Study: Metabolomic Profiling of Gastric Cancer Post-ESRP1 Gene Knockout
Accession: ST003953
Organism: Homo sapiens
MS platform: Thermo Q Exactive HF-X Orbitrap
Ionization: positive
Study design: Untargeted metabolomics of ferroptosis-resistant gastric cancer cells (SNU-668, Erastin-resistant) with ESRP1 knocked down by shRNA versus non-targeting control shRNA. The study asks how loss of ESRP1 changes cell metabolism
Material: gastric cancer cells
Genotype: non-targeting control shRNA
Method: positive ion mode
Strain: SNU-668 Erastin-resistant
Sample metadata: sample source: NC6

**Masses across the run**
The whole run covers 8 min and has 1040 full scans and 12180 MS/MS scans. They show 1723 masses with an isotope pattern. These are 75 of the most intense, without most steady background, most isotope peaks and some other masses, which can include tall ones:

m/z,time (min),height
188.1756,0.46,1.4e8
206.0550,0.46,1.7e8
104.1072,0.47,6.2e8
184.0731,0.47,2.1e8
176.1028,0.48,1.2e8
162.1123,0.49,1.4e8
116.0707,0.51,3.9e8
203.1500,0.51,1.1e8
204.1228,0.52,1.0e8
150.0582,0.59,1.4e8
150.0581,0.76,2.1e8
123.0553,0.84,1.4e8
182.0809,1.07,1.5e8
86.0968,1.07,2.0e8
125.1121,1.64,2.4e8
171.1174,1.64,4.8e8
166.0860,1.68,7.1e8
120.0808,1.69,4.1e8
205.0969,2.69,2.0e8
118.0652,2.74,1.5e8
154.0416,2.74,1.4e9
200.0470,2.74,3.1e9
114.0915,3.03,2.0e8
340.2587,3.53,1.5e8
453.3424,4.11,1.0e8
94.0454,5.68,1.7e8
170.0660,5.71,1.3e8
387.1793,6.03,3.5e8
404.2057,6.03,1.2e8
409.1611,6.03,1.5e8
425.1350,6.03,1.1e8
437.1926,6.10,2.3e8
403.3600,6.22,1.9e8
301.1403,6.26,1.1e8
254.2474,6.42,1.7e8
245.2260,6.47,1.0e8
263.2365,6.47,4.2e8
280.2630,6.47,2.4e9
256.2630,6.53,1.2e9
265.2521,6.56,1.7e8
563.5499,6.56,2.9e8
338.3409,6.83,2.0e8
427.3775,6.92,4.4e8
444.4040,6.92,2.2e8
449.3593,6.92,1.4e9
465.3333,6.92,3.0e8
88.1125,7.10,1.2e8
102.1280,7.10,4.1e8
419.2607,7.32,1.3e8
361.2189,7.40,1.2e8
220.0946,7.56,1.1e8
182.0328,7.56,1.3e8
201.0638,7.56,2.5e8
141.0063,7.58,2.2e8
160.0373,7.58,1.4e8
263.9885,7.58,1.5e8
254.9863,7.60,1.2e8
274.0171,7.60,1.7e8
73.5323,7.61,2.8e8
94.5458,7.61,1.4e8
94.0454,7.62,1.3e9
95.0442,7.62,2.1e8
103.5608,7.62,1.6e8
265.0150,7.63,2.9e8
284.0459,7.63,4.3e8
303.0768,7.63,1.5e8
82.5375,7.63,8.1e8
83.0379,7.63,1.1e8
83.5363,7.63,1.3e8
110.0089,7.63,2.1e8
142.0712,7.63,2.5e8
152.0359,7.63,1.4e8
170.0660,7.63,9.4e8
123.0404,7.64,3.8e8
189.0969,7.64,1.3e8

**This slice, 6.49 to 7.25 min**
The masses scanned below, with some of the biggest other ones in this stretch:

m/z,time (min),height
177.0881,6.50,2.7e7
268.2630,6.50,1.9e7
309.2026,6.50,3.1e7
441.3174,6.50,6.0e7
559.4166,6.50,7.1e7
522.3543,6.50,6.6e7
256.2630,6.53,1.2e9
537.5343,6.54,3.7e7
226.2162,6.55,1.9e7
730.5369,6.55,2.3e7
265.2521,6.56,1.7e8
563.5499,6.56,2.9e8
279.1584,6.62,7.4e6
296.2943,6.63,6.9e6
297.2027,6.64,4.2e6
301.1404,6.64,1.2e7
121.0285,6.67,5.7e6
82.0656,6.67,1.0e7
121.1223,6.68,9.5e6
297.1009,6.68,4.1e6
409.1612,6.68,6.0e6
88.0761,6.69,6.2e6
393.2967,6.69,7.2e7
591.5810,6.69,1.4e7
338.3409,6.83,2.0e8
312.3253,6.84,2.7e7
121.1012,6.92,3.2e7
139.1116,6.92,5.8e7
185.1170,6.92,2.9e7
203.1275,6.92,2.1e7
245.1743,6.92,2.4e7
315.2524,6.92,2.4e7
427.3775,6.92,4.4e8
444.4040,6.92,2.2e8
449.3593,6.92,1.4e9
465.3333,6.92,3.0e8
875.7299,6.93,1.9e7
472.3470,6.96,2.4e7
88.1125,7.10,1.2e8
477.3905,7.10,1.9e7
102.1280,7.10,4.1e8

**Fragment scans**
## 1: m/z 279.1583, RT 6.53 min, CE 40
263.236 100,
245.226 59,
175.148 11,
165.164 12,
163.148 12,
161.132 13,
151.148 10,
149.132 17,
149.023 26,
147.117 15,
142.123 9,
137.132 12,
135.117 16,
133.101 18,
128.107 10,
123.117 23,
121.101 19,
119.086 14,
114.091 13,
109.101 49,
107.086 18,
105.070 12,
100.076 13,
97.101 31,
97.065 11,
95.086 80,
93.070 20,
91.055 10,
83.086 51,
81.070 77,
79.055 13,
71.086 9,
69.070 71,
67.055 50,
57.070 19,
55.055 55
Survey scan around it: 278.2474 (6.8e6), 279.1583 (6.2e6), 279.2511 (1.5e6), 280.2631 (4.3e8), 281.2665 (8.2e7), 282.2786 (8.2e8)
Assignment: Likely formula C16H22O4 ([M+H]+, ion C16H23O4+). Confidence 0.98. Likely class: Benzene and substituted derivatives.
Peaks: 55.055 = C4H7+; 57.070 = C4H9+; 67.055 = C5H7+; 69.070 = C5H9+; 71.086 = C5H11+; 79.055 = C6H7+; 81.070 = C6H9+ (loss of C10H14O4); 83.086 = C6H11+ (loss of C10H12O4); 91.055 = C7H7+ (loss of C9H16O4); 93.070 = C7H9+ (loss of C9H14O4); 95.086 = C7H11+ (loss of C9H12O4); 97.065 = C6H9O+ (loss of C10H14O3); 97.101 = C7H13+ (loss of C9H10O4); 105.070 = C8H9+ (loss of C8H14O4); 107.086 = C8H11+ (loss of C8H12O4); 109.101 = C8H13+ (loss of C8H10O4); 119.086 = C9H11+ (loss of C7H12O4); 121.101 = C9H13+ (loss of C7H10O4); 123.117 = C9H15+ (loss of C7H8O4); 133.101 = C10H13+ (loss of C6H10O4); 135.117 = C10H15+ (loss of C6H8O4); 137.132 = C10H17+ (loss of C6H6O4); 147.117 = C11H15+ (loss of C5H8O4); 149.023 = C8H5O3+ (loss of C8H18O); 149.132 = C11H17+ (loss of C5H6O4); 151.148 = C11H19+ (loss of C5H4O4); 161.132 = C12H17+ (loss of C4H6O4); 163.148 = C12H19+ (loss of C4H4O4); 165.164 = C12H21+ (loss of C4H2O4); 175.148 = C13H19+ (loss of C3H4O4)

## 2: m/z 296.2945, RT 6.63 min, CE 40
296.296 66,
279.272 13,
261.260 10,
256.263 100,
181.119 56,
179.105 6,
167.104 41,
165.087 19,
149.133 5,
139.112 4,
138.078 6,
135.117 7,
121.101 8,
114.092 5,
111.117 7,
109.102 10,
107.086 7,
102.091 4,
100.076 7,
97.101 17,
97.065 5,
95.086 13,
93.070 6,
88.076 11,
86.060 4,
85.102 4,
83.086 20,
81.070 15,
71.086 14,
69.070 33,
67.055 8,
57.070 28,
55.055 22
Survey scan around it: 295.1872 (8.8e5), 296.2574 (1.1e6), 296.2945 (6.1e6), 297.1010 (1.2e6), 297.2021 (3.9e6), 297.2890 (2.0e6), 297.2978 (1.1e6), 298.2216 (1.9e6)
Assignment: Composition C19H38NO+; not identified further.

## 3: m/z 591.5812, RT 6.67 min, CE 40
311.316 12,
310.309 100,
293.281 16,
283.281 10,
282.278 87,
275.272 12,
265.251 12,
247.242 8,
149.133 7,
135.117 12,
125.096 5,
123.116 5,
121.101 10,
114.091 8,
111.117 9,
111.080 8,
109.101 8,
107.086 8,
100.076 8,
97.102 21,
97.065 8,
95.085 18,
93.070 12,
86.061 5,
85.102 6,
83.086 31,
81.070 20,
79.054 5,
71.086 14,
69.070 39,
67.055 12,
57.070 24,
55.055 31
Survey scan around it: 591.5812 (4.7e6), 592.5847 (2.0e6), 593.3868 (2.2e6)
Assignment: Tentative composition C38H75N2O2+. Confidence 0.67.
Peaks: 55.055 = C4H7+; 57.070 = C4H9+; 67.055 = C5H7+; 69.070 = C5H9+; 71.086 = C5H11+; 79.054 = C6H7+; 81.070 = C6H9+; 83.086 = C6H11+; 85.102 = C6H13+; 86.061 = C4H8NO+; 93.070 = C7H9+; 95.085 = C7H11+; 97.065 = C6H9O+; 97.102 = C7H13+; 100.076 = C5H10NO+; 107.086 = C8H11+; 109.101 = C8H13+; 111.080 = C7H11O+; 111.117 = C8H15+; 114.091 = C6H12NO+; 121.101 = C9H13+; 123.116 = C9H15+; 125.096 = C8H13O+; 135.117 = C10H15+; 149.133 = C11H17+; 247.242 = C18H31+; 282.278 = C18H36NO+

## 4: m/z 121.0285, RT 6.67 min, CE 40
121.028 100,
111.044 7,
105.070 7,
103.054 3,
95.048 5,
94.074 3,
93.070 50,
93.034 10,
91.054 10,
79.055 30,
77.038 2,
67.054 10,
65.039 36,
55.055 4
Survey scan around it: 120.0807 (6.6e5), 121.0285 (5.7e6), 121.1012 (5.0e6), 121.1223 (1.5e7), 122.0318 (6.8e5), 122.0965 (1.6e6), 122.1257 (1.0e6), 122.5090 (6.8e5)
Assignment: Composition C7H5O2+; not identified further. The spectrum may be mixed.

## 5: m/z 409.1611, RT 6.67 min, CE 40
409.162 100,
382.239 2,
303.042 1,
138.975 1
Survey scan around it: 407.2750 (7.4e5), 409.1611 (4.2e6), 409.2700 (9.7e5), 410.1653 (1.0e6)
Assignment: Tentative composition C22H26NaO6+. Another ion of the same compound would help confirm this.

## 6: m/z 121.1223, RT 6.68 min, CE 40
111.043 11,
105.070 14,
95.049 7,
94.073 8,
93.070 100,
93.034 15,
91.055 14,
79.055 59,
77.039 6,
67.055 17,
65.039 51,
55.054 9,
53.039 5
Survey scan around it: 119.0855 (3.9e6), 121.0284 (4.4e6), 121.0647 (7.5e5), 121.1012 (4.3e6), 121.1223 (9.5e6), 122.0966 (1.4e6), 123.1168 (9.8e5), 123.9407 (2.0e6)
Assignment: No confident match or formula.

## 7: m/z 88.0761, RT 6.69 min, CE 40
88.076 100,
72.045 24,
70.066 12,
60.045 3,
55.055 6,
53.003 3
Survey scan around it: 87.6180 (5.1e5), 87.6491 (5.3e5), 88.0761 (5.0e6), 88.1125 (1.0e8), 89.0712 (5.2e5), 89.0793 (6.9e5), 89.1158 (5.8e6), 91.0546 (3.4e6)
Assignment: Likely formula C4H9NO ([M+H]+, ion C4H10NO+). Confidence 0.88. The spectrum may be mixed.
Peaks: 60.045 = C2H6NO+ (loss of C2H4); 70.066 = C4H8N+ (loss of H2O); 72.045 = C3H6NO+ (loss of CH4); 88.076 = C4H10NO+ precursor
Structure candidates for C4H9NO [M+H]+, most likely first: 18% Butyramide, CCCC(N)=O; 15% Dimethylacetamide, CC(=O)N(C)C; 6% Isobutyramide, CC(C)C(N)=O; 6% 3-aminobut-3-en-1-ol, C=C(N)CCO; 55% none of these

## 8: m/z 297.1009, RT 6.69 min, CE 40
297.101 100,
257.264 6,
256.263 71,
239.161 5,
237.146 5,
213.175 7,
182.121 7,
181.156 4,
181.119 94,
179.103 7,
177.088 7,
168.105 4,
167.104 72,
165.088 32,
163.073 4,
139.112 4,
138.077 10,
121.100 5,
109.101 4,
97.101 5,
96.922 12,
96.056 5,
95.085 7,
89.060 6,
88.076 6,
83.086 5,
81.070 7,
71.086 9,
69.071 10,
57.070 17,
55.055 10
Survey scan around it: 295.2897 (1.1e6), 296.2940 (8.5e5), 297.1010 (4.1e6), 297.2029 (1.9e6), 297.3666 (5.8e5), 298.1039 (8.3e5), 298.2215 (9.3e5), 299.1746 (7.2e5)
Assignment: Low-mass fragments fit 97.101 C7H13+, 96.056 C4H6N3+, 95.085 C7H11+, 89.060 C4H9O2+, 88.076 C4H10NO+, 83.086 C6H11+, 81.070 C6H9+, 71.086 C5H11+, 57.070 C4H9+, 55.055 C4H7+.

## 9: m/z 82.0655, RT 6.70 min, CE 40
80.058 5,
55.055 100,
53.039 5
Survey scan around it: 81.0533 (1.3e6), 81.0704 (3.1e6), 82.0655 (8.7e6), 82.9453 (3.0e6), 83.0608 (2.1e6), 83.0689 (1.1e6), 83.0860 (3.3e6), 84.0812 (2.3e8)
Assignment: Tentative composition C5H8N+. Confidence 0.64.
Peaks: 53.039 = C4H5+ (loss of CH3N); 55.055 = C4H7+ (loss of HCN)

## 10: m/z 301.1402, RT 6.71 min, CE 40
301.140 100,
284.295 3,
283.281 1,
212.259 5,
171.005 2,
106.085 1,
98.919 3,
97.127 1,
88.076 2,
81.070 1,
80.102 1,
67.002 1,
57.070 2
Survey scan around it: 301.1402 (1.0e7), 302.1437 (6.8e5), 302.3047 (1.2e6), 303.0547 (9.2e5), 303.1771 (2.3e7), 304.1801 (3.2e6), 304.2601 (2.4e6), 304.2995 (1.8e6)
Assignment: Composition C16H22NaO4+; not identified further. Another ion of the same compound would help confirm this.

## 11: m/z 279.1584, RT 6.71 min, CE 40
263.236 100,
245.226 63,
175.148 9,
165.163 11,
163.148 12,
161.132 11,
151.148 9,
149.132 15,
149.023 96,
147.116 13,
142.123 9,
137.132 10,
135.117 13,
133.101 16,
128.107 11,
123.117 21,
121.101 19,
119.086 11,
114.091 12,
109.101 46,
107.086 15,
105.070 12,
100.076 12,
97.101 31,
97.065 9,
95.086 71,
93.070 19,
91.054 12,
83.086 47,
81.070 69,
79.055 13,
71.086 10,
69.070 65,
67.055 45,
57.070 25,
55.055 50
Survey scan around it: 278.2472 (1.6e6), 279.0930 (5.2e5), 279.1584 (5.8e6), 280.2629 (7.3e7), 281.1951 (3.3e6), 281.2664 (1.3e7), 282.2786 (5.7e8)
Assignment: Likely formula C16H22O4 ([M+H]+, ion C16H23O4+). Confidence 0.98. Likely class: Benzene and substituted derivatives.
Peaks: 55.055 = C4H7+; 57.070 = C4H9+; 67.055 = C5H7+; 69.070 = C5H9+; 71.086 = C5H11+; 79.055 = C6H7+; 81.070 = C6H9+ (loss of C10H14O4); 83.086 = C6H11+ (loss of C10H12O4); 91.054 = C7H7+ (loss of C9H16O4); 93.070 = C7H9+ (loss of C9H14O4); 95.086 = C7H11+ (loss of C9H12O4); 97.065 = C6H9O+ (loss of C10H14O3); 97.101 = C7H13+ (loss of C9H10O4); 105.070 = C8H9+ (loss of C8H14O4); 107.086 = C8H11+ (loss of C8H12O4); 109.101 = C8H13+ (loss of C8H10O4); 119.086 = C9H11+ (loss of C7H12O4); 121.101 = C9H13+ (loss of C7H10O4); 123.117 = C9H15+ (loss of C7H8O4); 133.101 = C10H13+ (loss of C6H10O4); 135.117 = C10H15+ (loss of C6H8O4); 137.132 = C10H17+ (loss of C6H6O4); 147.116 = C11H15+ (loss of C5H8O4); 149.023 = C8H5O3+ (loss of C8H18O); 149.132 = C11H17+ (loss of C5H6O4); 151.148 = C11H19+ (loss of C5H4O4); 161.132 = C12H17+ (loss of C4H6O4); 163.148 = C12H19+ (loss of C4H4O4); 165.163 = C12H21+ (loss of C4H2O4); 175.148 = C13H19+ (loss of C3H4O4)

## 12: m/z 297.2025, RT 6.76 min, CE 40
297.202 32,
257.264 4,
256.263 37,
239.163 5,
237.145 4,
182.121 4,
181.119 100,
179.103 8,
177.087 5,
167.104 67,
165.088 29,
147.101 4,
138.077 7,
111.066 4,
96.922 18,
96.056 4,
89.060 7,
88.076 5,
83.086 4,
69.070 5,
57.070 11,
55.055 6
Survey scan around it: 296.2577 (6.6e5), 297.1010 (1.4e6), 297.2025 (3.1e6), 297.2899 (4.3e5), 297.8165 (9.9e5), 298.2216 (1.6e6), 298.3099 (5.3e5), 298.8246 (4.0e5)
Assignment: Low-mass fragments fit 89.060 C4H9O2+, 88.076 C4H10NO+, 57.070 C4H9+, 55.055 C4H7+.

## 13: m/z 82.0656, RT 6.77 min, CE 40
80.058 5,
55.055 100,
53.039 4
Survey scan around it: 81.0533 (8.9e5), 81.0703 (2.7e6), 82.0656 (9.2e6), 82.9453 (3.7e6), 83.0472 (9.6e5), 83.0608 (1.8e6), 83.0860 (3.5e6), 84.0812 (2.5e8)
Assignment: Tentative composition C5H8N+. Confidence 0.64.
Peaks: 53.039 = C4H5+ (loss of CH3N); 55.055 = C4H7+ (loss of HCN)

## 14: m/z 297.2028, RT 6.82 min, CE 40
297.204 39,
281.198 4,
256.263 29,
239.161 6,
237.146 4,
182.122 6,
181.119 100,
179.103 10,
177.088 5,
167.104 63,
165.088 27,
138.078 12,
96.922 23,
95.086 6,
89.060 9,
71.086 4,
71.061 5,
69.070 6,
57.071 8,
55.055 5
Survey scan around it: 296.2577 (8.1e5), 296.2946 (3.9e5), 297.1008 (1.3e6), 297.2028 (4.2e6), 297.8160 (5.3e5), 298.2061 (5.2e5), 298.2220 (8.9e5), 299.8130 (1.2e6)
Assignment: Low-mass fragments fit 138.078 C5H8N5+, 95.086 C7H11+, 89.060 C4H9O2+, 69.070 C5H9+, 57.071 C4H9+. Tentative formulas, best first: C13H25N6O2+ 0.30.

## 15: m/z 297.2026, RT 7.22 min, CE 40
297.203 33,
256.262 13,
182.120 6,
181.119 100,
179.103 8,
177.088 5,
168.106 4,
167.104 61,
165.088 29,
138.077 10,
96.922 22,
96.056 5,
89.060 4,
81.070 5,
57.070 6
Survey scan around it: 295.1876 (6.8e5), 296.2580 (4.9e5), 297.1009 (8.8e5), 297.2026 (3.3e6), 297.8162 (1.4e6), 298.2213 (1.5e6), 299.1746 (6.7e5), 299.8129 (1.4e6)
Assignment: Low-mass fragments fit 138.077 C5H8N5+, 57.070 C4H9+. Tentative formulas, best first: C13H25N6O2+ 0.16.

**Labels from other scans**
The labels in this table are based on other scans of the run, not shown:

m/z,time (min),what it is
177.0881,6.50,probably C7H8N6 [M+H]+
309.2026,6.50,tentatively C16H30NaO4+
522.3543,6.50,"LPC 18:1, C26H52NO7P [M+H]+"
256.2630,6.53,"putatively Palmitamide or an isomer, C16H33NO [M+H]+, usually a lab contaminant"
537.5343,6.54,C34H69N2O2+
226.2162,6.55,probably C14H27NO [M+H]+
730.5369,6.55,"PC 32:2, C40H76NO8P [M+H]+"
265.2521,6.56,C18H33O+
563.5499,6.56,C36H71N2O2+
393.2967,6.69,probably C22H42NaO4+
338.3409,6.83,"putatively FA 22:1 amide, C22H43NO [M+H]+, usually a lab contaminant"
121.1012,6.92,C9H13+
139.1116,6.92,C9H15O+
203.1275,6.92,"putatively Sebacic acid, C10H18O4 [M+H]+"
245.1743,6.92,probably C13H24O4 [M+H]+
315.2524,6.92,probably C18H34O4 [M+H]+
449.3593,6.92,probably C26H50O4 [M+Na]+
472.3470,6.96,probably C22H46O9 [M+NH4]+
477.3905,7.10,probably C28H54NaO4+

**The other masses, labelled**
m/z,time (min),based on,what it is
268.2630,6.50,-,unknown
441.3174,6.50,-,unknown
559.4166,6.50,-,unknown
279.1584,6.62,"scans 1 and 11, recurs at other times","probably C16H22O4 [M+H]+ (perhaps background, or a peak's tail)"
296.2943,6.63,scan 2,probably C19H38NO+
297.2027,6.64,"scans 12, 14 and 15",unknown
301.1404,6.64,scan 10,probably C16H22NaO4+
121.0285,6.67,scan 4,probably C7H5O2+ (the spectrum may be mixed)
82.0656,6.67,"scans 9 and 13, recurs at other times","tentatively C5H8N+ (perhaps background, or a peak's tail)"
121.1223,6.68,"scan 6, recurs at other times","unknown (perhaps background, or a peak's tail)"
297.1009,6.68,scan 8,unknown
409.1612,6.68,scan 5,tentatively C22H26NaO6+
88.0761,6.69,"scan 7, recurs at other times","probably C4H9NO [M+H]+ (the spectrum may be mixed) (perhaps background, or a peak's tail)"
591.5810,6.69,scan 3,tentatively C38H75N2O2+
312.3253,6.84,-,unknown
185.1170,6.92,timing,probably [M+H-H2O]+ of the molecule that gives 203.1275 (putatively Sebacic acid)
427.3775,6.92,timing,probably [M+H]+ of the molecule that gives 449.3593 (C26H50O4)
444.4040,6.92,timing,probably [M+NH4]+ of the molecule that gives 449.3593 (C26H50O4)
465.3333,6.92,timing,probably [M+K]+ of the molecule that gives 449.3593 (C26H50O4)
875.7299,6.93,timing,probably [2M+Na]+ of the molecule that gives 449.3593 (C26H50O4)
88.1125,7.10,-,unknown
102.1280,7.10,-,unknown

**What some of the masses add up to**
- At 6.92 min, 2 masses probably come from one molecule, putatively Sebacic acid (C10H18O4): 203.1275 [M+H]+ and 185.1170 [M+H-H2O]+.
- At 6.92 min, 5 masses probably come from one molecule, C26H50O4: 449.3593 [M+Na]+, 427.3775 [M+H]+, 444.4040 [M+NH4]+, 465.3333 [M+K]+ and 875.7299 [2M+Na]+.